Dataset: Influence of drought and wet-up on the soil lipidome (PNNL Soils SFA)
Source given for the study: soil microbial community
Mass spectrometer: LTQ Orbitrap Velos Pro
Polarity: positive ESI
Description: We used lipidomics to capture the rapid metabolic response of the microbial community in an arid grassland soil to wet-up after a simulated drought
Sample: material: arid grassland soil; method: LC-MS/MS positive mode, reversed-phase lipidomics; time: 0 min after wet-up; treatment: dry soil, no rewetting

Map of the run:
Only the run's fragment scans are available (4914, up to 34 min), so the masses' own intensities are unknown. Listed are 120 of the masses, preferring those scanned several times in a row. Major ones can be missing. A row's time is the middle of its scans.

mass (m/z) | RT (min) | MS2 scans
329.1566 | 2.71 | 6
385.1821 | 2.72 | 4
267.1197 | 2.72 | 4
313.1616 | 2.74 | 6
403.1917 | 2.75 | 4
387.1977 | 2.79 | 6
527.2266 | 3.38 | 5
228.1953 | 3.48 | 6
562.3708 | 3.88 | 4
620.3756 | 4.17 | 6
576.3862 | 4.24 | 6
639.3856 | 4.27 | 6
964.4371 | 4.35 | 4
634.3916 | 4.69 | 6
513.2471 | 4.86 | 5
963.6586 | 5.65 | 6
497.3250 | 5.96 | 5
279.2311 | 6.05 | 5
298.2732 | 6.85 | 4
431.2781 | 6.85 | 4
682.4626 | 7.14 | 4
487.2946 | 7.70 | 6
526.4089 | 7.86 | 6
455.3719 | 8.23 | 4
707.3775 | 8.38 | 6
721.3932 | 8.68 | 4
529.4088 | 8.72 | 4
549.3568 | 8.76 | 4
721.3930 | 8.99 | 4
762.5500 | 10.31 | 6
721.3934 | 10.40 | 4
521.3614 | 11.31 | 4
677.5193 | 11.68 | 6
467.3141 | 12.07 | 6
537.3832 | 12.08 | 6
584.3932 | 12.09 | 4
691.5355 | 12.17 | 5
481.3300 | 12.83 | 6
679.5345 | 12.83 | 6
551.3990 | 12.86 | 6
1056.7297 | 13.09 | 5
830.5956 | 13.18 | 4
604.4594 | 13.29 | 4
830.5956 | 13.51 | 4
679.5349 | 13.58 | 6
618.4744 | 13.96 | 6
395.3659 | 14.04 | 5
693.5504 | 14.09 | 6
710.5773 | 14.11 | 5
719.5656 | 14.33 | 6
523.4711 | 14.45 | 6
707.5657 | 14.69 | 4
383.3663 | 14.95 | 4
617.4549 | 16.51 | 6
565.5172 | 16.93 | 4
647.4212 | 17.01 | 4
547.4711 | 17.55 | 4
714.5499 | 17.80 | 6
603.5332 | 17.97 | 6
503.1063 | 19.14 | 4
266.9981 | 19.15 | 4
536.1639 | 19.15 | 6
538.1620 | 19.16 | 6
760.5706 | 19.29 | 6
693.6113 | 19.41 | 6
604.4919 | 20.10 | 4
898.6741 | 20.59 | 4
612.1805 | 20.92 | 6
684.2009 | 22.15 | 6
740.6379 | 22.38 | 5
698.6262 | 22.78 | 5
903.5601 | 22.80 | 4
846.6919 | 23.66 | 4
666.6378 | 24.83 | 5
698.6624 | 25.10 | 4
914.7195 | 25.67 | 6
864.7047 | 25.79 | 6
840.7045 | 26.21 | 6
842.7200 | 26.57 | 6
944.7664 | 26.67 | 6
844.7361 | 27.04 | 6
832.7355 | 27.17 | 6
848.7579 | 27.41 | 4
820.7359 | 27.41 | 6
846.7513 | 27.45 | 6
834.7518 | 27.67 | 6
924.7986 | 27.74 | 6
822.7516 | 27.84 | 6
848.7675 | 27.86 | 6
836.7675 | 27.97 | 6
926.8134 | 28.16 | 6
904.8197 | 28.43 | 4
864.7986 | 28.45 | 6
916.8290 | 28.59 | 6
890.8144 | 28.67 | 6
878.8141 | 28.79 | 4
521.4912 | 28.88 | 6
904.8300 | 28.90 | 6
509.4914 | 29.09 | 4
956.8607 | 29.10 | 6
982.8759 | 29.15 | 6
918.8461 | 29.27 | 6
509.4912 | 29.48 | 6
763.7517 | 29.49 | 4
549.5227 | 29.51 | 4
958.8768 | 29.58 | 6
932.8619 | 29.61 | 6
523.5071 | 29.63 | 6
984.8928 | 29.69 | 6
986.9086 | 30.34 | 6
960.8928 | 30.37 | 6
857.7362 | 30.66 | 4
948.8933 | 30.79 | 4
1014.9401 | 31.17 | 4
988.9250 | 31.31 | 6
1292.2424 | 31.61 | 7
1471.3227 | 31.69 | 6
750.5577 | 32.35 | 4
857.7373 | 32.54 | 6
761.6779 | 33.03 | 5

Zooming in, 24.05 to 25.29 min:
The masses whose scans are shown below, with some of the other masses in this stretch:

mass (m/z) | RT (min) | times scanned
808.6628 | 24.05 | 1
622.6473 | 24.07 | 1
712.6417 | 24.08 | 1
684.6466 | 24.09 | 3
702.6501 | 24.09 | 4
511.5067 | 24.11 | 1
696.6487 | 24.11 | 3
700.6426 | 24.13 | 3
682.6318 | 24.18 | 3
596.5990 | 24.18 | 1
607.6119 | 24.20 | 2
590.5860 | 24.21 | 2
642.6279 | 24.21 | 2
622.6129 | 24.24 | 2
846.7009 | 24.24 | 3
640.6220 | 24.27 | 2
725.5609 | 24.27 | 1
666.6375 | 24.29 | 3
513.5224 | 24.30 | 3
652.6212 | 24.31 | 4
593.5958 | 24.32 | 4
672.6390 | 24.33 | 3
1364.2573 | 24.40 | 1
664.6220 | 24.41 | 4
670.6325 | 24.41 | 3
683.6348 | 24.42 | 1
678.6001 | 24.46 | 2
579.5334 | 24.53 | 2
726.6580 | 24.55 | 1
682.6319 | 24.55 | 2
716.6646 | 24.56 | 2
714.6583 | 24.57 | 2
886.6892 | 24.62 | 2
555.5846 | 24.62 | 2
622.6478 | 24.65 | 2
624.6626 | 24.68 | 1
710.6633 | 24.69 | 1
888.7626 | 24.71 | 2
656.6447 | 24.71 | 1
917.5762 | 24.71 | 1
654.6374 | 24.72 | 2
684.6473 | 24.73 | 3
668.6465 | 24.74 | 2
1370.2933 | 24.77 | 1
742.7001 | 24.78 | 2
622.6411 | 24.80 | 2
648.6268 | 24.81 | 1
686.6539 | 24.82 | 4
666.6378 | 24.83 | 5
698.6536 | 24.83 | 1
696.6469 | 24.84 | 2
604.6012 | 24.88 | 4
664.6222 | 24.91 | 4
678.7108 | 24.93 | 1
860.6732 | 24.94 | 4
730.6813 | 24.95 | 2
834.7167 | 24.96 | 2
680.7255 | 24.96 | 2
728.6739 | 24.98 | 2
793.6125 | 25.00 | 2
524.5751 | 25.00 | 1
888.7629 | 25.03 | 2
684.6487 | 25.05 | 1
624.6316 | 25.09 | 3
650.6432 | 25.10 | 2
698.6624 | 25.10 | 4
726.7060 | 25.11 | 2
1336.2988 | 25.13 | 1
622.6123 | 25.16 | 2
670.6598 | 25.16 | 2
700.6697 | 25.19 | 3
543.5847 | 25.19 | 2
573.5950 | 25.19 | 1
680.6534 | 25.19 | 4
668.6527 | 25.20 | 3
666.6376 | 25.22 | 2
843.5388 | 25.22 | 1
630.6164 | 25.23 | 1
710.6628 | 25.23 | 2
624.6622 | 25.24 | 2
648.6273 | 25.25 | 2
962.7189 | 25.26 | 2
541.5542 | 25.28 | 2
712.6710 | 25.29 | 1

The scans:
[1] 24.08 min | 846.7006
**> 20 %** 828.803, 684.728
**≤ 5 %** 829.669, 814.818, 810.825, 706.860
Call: Best ion formula, uncertain: C48H96NO10+. A better scan would help confirm this.

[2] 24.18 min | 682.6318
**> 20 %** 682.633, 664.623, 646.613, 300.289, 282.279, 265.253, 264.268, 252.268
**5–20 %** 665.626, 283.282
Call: The ion is C42H84NO5+. Estimated probability 1.00. Likely class: Sphingolipids.
Assigned peaks: 682.633 = C42H84NO5+ (precursor); 664.623 = C42H82NO4+ (loss of H2O); 646.613 = C42H80NO3+ (loss of 2 H2O); 300.289 = C18H38NO2+; 282.279 = C18H36NO+; 265.253 = C18H33O+; 264.268 = C18H34N+; 252.268 = C17H34N+

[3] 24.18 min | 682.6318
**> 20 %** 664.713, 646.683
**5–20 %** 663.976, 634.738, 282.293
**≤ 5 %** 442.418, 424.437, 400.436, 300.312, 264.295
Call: Best ion formula, uncertain: C42H84NO5+. Much of the strong signal is not assigned to this ion.

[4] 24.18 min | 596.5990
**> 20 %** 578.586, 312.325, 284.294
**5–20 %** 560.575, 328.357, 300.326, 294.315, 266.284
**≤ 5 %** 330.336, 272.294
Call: Likely the lipid Cer 38:0;O2 (C38H77NO3, [M+H]+). Estimated probability 0.76.
Assigned peaks: 578.586 = C38H76NO2+ (loss of H2O); 560.575 = C38H74NO+ (loss of 2 H2O); 328.357 = C21H46NO+; 312.325 = C20H42NO+; 300.326 = C19H42NO+; 294.315 = C20H40N+; 284.294 = C18H38NO+; 266.284 = C18H36N+

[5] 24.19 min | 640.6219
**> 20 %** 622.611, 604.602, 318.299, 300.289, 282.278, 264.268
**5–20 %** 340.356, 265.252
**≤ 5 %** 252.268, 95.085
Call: Likely the lipid Cer 40:0;O3 (C40H81NO4, [M+H]+). Estimated probability 0.77.
Assigned peaks: 622.611 = C40H80NO3+ (loss of H2O); 604.602 = C40H78NO2+ (loss of 2 H2O); 340.356 = C22H46NO+; 318.299 = C18H40NO3+; 300.289 = C18H38NO2+; 282.278 = C18H36NO+; 265.252 = C18H33O+; 264.268 = C18H34N+; 252.268 = C17H34N+

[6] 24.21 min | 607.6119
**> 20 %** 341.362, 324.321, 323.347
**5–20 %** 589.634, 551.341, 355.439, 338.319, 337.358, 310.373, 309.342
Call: The ion is C39H79N2O2+. A better scan would help confirm this. Much of the strong signal is not assigned to this ion.

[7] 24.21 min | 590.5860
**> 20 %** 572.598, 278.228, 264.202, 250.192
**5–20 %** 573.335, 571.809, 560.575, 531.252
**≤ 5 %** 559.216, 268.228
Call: The ion is C39H76NO2+. A better scan would help confirm this. Much of the strong signal is not assigned to this ion.

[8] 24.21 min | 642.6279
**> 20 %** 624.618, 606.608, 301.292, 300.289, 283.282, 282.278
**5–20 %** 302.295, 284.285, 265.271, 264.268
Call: The ion is C40H82NO4+. What was isolated is the M+2 isotope of that ion.

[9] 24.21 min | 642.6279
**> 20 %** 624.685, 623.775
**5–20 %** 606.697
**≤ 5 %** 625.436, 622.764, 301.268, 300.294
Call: The ion is C40H82NO4+. What was isolated is the M+2 isotope of that ion.

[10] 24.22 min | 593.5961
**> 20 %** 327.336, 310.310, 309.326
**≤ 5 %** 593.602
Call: [M+H]+ of C38H76N2O2; probably CCCCCCCCCCCCCCCCCC(=O)NCCNC(=O)CCCCCCCCCCCCCCCCC or a near isomer. Estimated probability 0.75. Likely class: Fatty Acyls.
Assigned peaks: 593.602 = C38H77N2O2+ (precursor); 327.336 = C20H43N2O+; 310.310 = C20H40NO+; 309.326 = C20H41N2+

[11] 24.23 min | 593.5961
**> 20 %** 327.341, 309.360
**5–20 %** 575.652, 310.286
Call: The ion is C38H77N2O2+. A better scan would help confirm this. Much of the strong signal is not assigned to this ion.

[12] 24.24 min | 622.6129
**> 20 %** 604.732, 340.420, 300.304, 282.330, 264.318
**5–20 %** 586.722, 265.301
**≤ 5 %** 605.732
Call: Comes out with scan 5, and together they fit one molecule, C40H81NO4, as [M+H]+ there and [M+H-H2O]+ here. The ion is then C40H80NO3+.

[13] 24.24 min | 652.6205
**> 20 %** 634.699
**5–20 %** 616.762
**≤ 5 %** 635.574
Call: Best ion formula, uncertain: C41H82NO4+. Much of the strong signal is not assigned to this ion.

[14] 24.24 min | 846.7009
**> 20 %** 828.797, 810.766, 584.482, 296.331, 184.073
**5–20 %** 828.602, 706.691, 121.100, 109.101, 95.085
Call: Fragments with one fitting formula: 121.100 C9H13+, 109.101 C8H13+, 95.085 C7H11+.

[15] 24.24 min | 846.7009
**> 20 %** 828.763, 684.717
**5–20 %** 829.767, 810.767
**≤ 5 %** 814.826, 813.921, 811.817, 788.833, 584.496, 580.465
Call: Best ion formula, uncertain: C48H96NO10+. A better scan would help confirm this.

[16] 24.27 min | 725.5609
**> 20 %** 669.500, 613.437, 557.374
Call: Candidate ion formulas, none certain: C46H78O4P+, score 0.24. Neutral losses: C4H8 to 669.500.

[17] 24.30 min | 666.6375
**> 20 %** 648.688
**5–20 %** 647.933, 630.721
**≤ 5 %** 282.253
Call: Best ion formula, uncertain: C42H84NO4+. Much of the strong signal is not assigned to this ion.

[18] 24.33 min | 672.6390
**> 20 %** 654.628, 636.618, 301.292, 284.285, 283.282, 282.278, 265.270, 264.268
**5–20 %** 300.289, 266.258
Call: The ion is C41H84NO5+. What was isolated is the M+2 isotope of that ion.

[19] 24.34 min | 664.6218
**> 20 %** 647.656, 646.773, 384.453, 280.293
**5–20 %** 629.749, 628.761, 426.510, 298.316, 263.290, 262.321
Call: The ion is C42H82NO4+. A better scan would help confirm this. Much of the strong signal is not assigned to this ion.

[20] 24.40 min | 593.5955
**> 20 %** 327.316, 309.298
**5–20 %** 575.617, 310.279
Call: The ion is C38H77N2O2+. A better scan would help confirm this. Much of the strong signal is not assigned to this ion.

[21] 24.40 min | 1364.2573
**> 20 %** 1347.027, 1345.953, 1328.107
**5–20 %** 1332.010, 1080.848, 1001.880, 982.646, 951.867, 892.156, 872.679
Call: The ion is C84H167N2O10+. This ion alone may not settle the call. Much of the strong signal is not assigned to this ion.

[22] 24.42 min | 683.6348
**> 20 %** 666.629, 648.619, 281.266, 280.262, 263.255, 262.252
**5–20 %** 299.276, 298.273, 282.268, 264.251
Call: The ion is C42H84NO5+. What was isolated is the M+1 isotope of that ion.

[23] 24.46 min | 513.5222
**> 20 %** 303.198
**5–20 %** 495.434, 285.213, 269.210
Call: The ion is C33H69O3+. A better scan would help confirm this. Much of the strong signal is not assigned to this ion.

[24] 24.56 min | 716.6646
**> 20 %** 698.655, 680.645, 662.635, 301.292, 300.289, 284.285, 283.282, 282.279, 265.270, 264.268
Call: Best ion formula, uncertain: C43H88NO6+. What was isolated is the M+2 isotope of that ion.

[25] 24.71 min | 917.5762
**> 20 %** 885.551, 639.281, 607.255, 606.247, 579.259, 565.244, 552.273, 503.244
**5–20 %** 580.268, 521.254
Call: Best ion formula, uncertain: C56H77N4O7+. Estimated probability 0.54.
Assigned peaks: 885.551 = C55H73N4O6+ (loss of CH4O); 639.281 = C36H39N4O7+; 607.255 = C35H35N4O6+; 606.247 = C37H36NO7+; 580.268 = C36H38NO6+; 579.259 = C34H35N4O5+; 565.244 = C33H33N4O5+; 552.273 = C35H38NO5+
Candidates for C56H76N4O7 [M+H]+, with the chance of each: 0.27 C=Cc1c(C)c2cc3nc(c4c5nc(cc6[nH]c(cc1[nH]2)c(C)c6CC)C(C)=C5C(=O)OC4(OC)C(=O)OC)C(CCC(=O)OCC=C(C)CCCC(C)CCCC(C)CCCC(C)C)C3C; 0.04 C=Cc1c2[nH]c(c1C)C=C1N=C(C(=C(O)C(=O)OC)C3=NC(=CC4=NC(=C2)C(C)=C4CC)C(C)=C3C(=O)OC)C(CCC(=O)OCC=C(C)CCCC(C)CCCC(C)CCCC(C)C)C1C; 0.69 something else

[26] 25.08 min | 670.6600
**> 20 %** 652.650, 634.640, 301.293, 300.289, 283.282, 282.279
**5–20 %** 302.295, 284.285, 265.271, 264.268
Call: The ion is C42H86NO4+. What was isolated is the M+2 isotope of that ion.

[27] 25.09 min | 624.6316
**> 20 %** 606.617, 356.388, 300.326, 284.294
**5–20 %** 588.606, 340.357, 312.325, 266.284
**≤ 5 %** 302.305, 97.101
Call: Likely inorganic or metal-containing ion. A better scan would help confirm this. Estimated probability 0.74.

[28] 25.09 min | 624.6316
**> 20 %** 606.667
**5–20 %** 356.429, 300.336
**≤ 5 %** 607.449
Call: Likely inorganic or metal-containing ion. A better scan would help confirm this. Estimated probability 0.75.

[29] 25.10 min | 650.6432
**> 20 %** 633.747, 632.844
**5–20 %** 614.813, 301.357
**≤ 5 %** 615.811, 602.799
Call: Likely inorganic or metal-containing ion. Estimated probability 0.65.

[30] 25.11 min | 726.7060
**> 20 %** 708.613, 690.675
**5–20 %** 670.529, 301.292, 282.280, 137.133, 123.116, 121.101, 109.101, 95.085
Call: Fragments with one fitting formula: 137.133 C10H17+, 123.116 C9H15+, 121.101 C9H13+, 109.101 C8H13+, 95.085 C7H11+.

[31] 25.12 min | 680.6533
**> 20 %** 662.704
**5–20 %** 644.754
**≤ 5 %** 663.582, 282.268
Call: Best ion formula, uncertain: C43H86NO4+. Much of the strong signal is not assigned to this ion.

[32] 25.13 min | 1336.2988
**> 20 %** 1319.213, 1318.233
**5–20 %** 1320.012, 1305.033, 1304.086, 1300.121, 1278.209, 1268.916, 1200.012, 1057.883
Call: Best ion formula, uncertain: C84H171N2O8+. This ion alone may not settle the call. Much of the strong signal is not assigned to this ion.

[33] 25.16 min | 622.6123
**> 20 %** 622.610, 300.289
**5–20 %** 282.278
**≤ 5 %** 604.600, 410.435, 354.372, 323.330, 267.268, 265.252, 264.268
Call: A weak lead: Cer 40:1;O2, C40H79NO3, [M+H]+. Estimated probability 0.51.
Assigned peaks: 622.610 = C40H80NO3+ (precursor); 604.600 = C40H78NO2+ (loss of H2O); 410.435 = C27H56NO+; 354.372 = C23H48NO+; 323.330 = C22H43O+; 300.289 = C18H38NO2+; 282.278 = C18H36NO+; 267.268 = C18H35O+; 265.252 = C18H33O+; 264.268 = C18H34N+

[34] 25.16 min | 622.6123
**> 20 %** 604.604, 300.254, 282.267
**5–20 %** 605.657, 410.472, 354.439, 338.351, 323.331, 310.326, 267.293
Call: Best ion formula, uncertain: C40H80NO3+.

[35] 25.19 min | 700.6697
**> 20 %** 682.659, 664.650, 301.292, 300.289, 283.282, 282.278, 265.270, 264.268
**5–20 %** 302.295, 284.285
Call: Best ion formula, uncertain: C43H88NO5+. What was isolated is the M+2 isotope of that ion.

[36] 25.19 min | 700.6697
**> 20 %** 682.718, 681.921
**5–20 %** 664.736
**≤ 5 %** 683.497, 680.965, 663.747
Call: The ion is C43H88NO5+. What was isolated is the M+2 isotope of that ion.

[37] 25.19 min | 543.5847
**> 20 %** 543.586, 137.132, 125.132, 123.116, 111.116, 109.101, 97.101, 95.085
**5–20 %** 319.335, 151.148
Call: Best ion formula, uncertain: C39H75+. Estimated probability 0.82.
Assigned peaks: 543.586 = C39H75+ (precursor); 319.335 = C23H43+; 151.148 = C11H19+; 137.132 = C10H17+; 125.132 = C9H17+; 123.116 = C9H15+; 111.116 = C8H15+; 109.101 = C8H13+; 97.101 = C7H13+; 95.085 = C7H11+

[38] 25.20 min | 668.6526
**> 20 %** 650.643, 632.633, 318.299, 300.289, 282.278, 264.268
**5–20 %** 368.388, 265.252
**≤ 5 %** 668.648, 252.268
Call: Likely the lipid Cer 42:0;O3 (C42H85NO4, [M+H]+). Estimated probability 0.73.
Assigned peaks: 668.648 = C42H86NO4+ (precursor); 650.643 = C42H84NO3+ (loss of H2O); 632.633 = C42H82NO2+ (loss of 2 H2O); 368.388 = C24H50NO+; 318.299 = C18H40NO3+; 300.289 = C18H38NO2+; 282.278 = C18H36NO+; 265.252 = C18H33O+; 264.268 = C18H34N+; 252.268 = C17H34N+

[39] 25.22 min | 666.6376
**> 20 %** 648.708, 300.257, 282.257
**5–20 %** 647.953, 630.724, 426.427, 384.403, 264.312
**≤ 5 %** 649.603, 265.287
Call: Best ion formula, uncertain: C42H84NO4+.

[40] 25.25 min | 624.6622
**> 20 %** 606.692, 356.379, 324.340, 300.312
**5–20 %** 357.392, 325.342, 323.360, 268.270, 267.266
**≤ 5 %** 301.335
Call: Best ion formula, uncertain: C41H86NO2+. A better scan would help confirm this. Much of the strong signal is not assigned to this ion.

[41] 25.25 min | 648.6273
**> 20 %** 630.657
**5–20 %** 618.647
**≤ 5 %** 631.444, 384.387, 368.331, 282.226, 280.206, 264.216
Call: Best ion formula, uncertain: C42H82NO3+. This ion alone may not settle the call. Much of the strong signal is not assigned to this ion.

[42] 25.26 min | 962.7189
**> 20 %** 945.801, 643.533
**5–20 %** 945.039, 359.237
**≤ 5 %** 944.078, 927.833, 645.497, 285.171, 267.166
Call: The ion is C63H96NO6+. A better scan would help confirm this. Estimated probability 0.97.
Assigned peaks: 643.533 = C44H69NO2+•; 359.237 = C26H31O+

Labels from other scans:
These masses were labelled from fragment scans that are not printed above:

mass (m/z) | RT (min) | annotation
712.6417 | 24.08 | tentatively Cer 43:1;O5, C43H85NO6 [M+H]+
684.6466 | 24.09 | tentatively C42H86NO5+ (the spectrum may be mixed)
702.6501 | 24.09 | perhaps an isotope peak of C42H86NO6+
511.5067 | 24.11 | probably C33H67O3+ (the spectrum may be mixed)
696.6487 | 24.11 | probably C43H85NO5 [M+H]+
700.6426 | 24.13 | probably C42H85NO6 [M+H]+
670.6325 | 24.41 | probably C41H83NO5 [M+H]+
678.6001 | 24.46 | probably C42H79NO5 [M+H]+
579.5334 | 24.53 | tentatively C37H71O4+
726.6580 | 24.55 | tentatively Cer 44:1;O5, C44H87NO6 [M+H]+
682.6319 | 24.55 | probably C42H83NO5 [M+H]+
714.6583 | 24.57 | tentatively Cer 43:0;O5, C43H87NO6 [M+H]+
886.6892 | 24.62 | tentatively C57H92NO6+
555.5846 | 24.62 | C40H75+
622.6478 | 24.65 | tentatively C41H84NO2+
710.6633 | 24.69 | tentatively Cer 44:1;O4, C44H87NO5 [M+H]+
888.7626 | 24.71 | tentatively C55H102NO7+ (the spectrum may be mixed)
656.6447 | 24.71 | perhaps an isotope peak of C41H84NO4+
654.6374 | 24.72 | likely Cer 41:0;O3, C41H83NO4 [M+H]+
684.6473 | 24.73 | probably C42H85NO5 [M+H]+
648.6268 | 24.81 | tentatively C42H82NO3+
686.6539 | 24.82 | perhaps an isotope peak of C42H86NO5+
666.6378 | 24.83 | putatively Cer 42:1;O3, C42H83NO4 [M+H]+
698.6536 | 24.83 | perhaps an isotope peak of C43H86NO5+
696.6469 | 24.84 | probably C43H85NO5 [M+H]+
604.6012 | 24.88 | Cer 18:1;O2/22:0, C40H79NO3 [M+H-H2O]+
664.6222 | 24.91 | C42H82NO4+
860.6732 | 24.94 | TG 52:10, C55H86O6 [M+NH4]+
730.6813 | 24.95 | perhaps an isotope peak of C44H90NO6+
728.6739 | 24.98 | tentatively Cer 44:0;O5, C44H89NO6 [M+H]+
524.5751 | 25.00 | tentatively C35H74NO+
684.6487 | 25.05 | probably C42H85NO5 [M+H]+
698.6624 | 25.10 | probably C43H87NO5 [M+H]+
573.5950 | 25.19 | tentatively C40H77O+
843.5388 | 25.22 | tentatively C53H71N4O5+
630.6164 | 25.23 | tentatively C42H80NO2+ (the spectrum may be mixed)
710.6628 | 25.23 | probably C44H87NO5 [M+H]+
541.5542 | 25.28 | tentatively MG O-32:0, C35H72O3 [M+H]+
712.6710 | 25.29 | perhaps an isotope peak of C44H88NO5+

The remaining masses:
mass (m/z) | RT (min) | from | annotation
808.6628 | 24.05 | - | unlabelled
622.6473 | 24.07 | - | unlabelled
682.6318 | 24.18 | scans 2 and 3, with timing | probably [M+H-H2O]+ of the molecule that gives 700.6426 (C42H85NO6)
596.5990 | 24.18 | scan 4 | likely Cer 38:0;O2, C38H77NO3 [M+H]+
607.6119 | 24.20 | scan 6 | probably C39H79N2O2+ (the spectrum may be mixed)
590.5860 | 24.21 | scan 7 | probably C39H76NO2+ (the spectrum may be mixed)
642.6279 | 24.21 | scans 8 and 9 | perhaps an isotope peak of C40H82NO4+
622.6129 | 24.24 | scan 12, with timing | probably [M+H-H2O]+ of the molecule that gives 640.6220 (likely Cer 40:0;O3)
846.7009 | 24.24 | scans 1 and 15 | tentatively C48H96NO10+
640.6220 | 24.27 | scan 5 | likely Cer 40:0;O3, C40H81NO4 [M+H]+
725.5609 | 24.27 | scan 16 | unlabelled
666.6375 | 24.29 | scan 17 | tentatively C42H84NO4+ (the spectrum may be mixed)
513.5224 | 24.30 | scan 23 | probably C33H69O3+ (the spectrum may be mixed)
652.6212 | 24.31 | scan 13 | tentatively C41H82NO4+ (the spectrum may be mixed)
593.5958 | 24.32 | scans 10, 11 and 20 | likely CCCCCCCCCCCCCCCCCC(=O)NCCNC(=O)CCCCCCCCCCCCCCCCC or an isomer, C38H76N2O2 [M+H]+, usually a lab contaminant
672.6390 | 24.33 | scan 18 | perhaps an isotope peak of C41H84NO5+
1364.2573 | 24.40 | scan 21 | probably C84H167N2O10+ (the spectrum may be mixed)
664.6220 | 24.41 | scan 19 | probably C42H82NO4+ (the spectrum may be mixed)
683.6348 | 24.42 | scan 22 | perhaps an isotope peak of C42H84NO5+
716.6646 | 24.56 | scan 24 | perhaps an isotope peak of C43H88NO6+
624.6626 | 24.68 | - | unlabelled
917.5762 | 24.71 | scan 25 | tentatively C56H77N4O7+
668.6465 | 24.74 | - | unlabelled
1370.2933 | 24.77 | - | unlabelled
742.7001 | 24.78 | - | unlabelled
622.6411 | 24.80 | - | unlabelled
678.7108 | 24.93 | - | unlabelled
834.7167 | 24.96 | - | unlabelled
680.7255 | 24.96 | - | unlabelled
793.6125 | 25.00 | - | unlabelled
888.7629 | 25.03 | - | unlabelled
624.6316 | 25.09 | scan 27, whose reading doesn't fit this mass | unlabelled
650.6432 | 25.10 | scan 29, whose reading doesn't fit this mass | unlabelled
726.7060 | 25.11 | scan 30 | unlabelled
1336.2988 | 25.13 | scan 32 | tentatively C84H171N2O8+ (the spectrum may be mixed)
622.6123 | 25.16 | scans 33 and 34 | tentatively Cer 40:1;O2, C40H79NO3 [M+H]+
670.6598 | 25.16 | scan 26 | perhaps an isotope peak of C42H86NO4+
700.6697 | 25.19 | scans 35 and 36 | perhaps an isotope peak of C43H88NO5+
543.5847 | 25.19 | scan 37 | tentatively C39H75+
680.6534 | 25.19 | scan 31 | tentatively C43H86NO4+ (the spectrum may be mixed)
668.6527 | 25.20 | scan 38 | likely Cer 42:0;O3, C42H85NO4 [M+H]+
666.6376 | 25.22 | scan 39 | tentatively C42H84NO4+
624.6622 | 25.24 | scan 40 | tentatively C41H86NO2+ (the spectrum may be mixed)
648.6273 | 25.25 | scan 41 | tentatively C42H82NO3+ (the spectrum may be mixed)
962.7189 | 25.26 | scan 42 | probably C63H96NO6+

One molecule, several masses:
- At 24.13 min, 2 masses probably come from one molecule, C42H85NO6: 700.6426 [M+H]+ and 682.6318 [M+H-H2O]+.
- At 24.27 min, 2 masses probably come from one molecule, likely Cer 40:0;O3 (C40H81NO4): 640.6220 [M+H]+ and 622.6129 [M+H-H2O]+.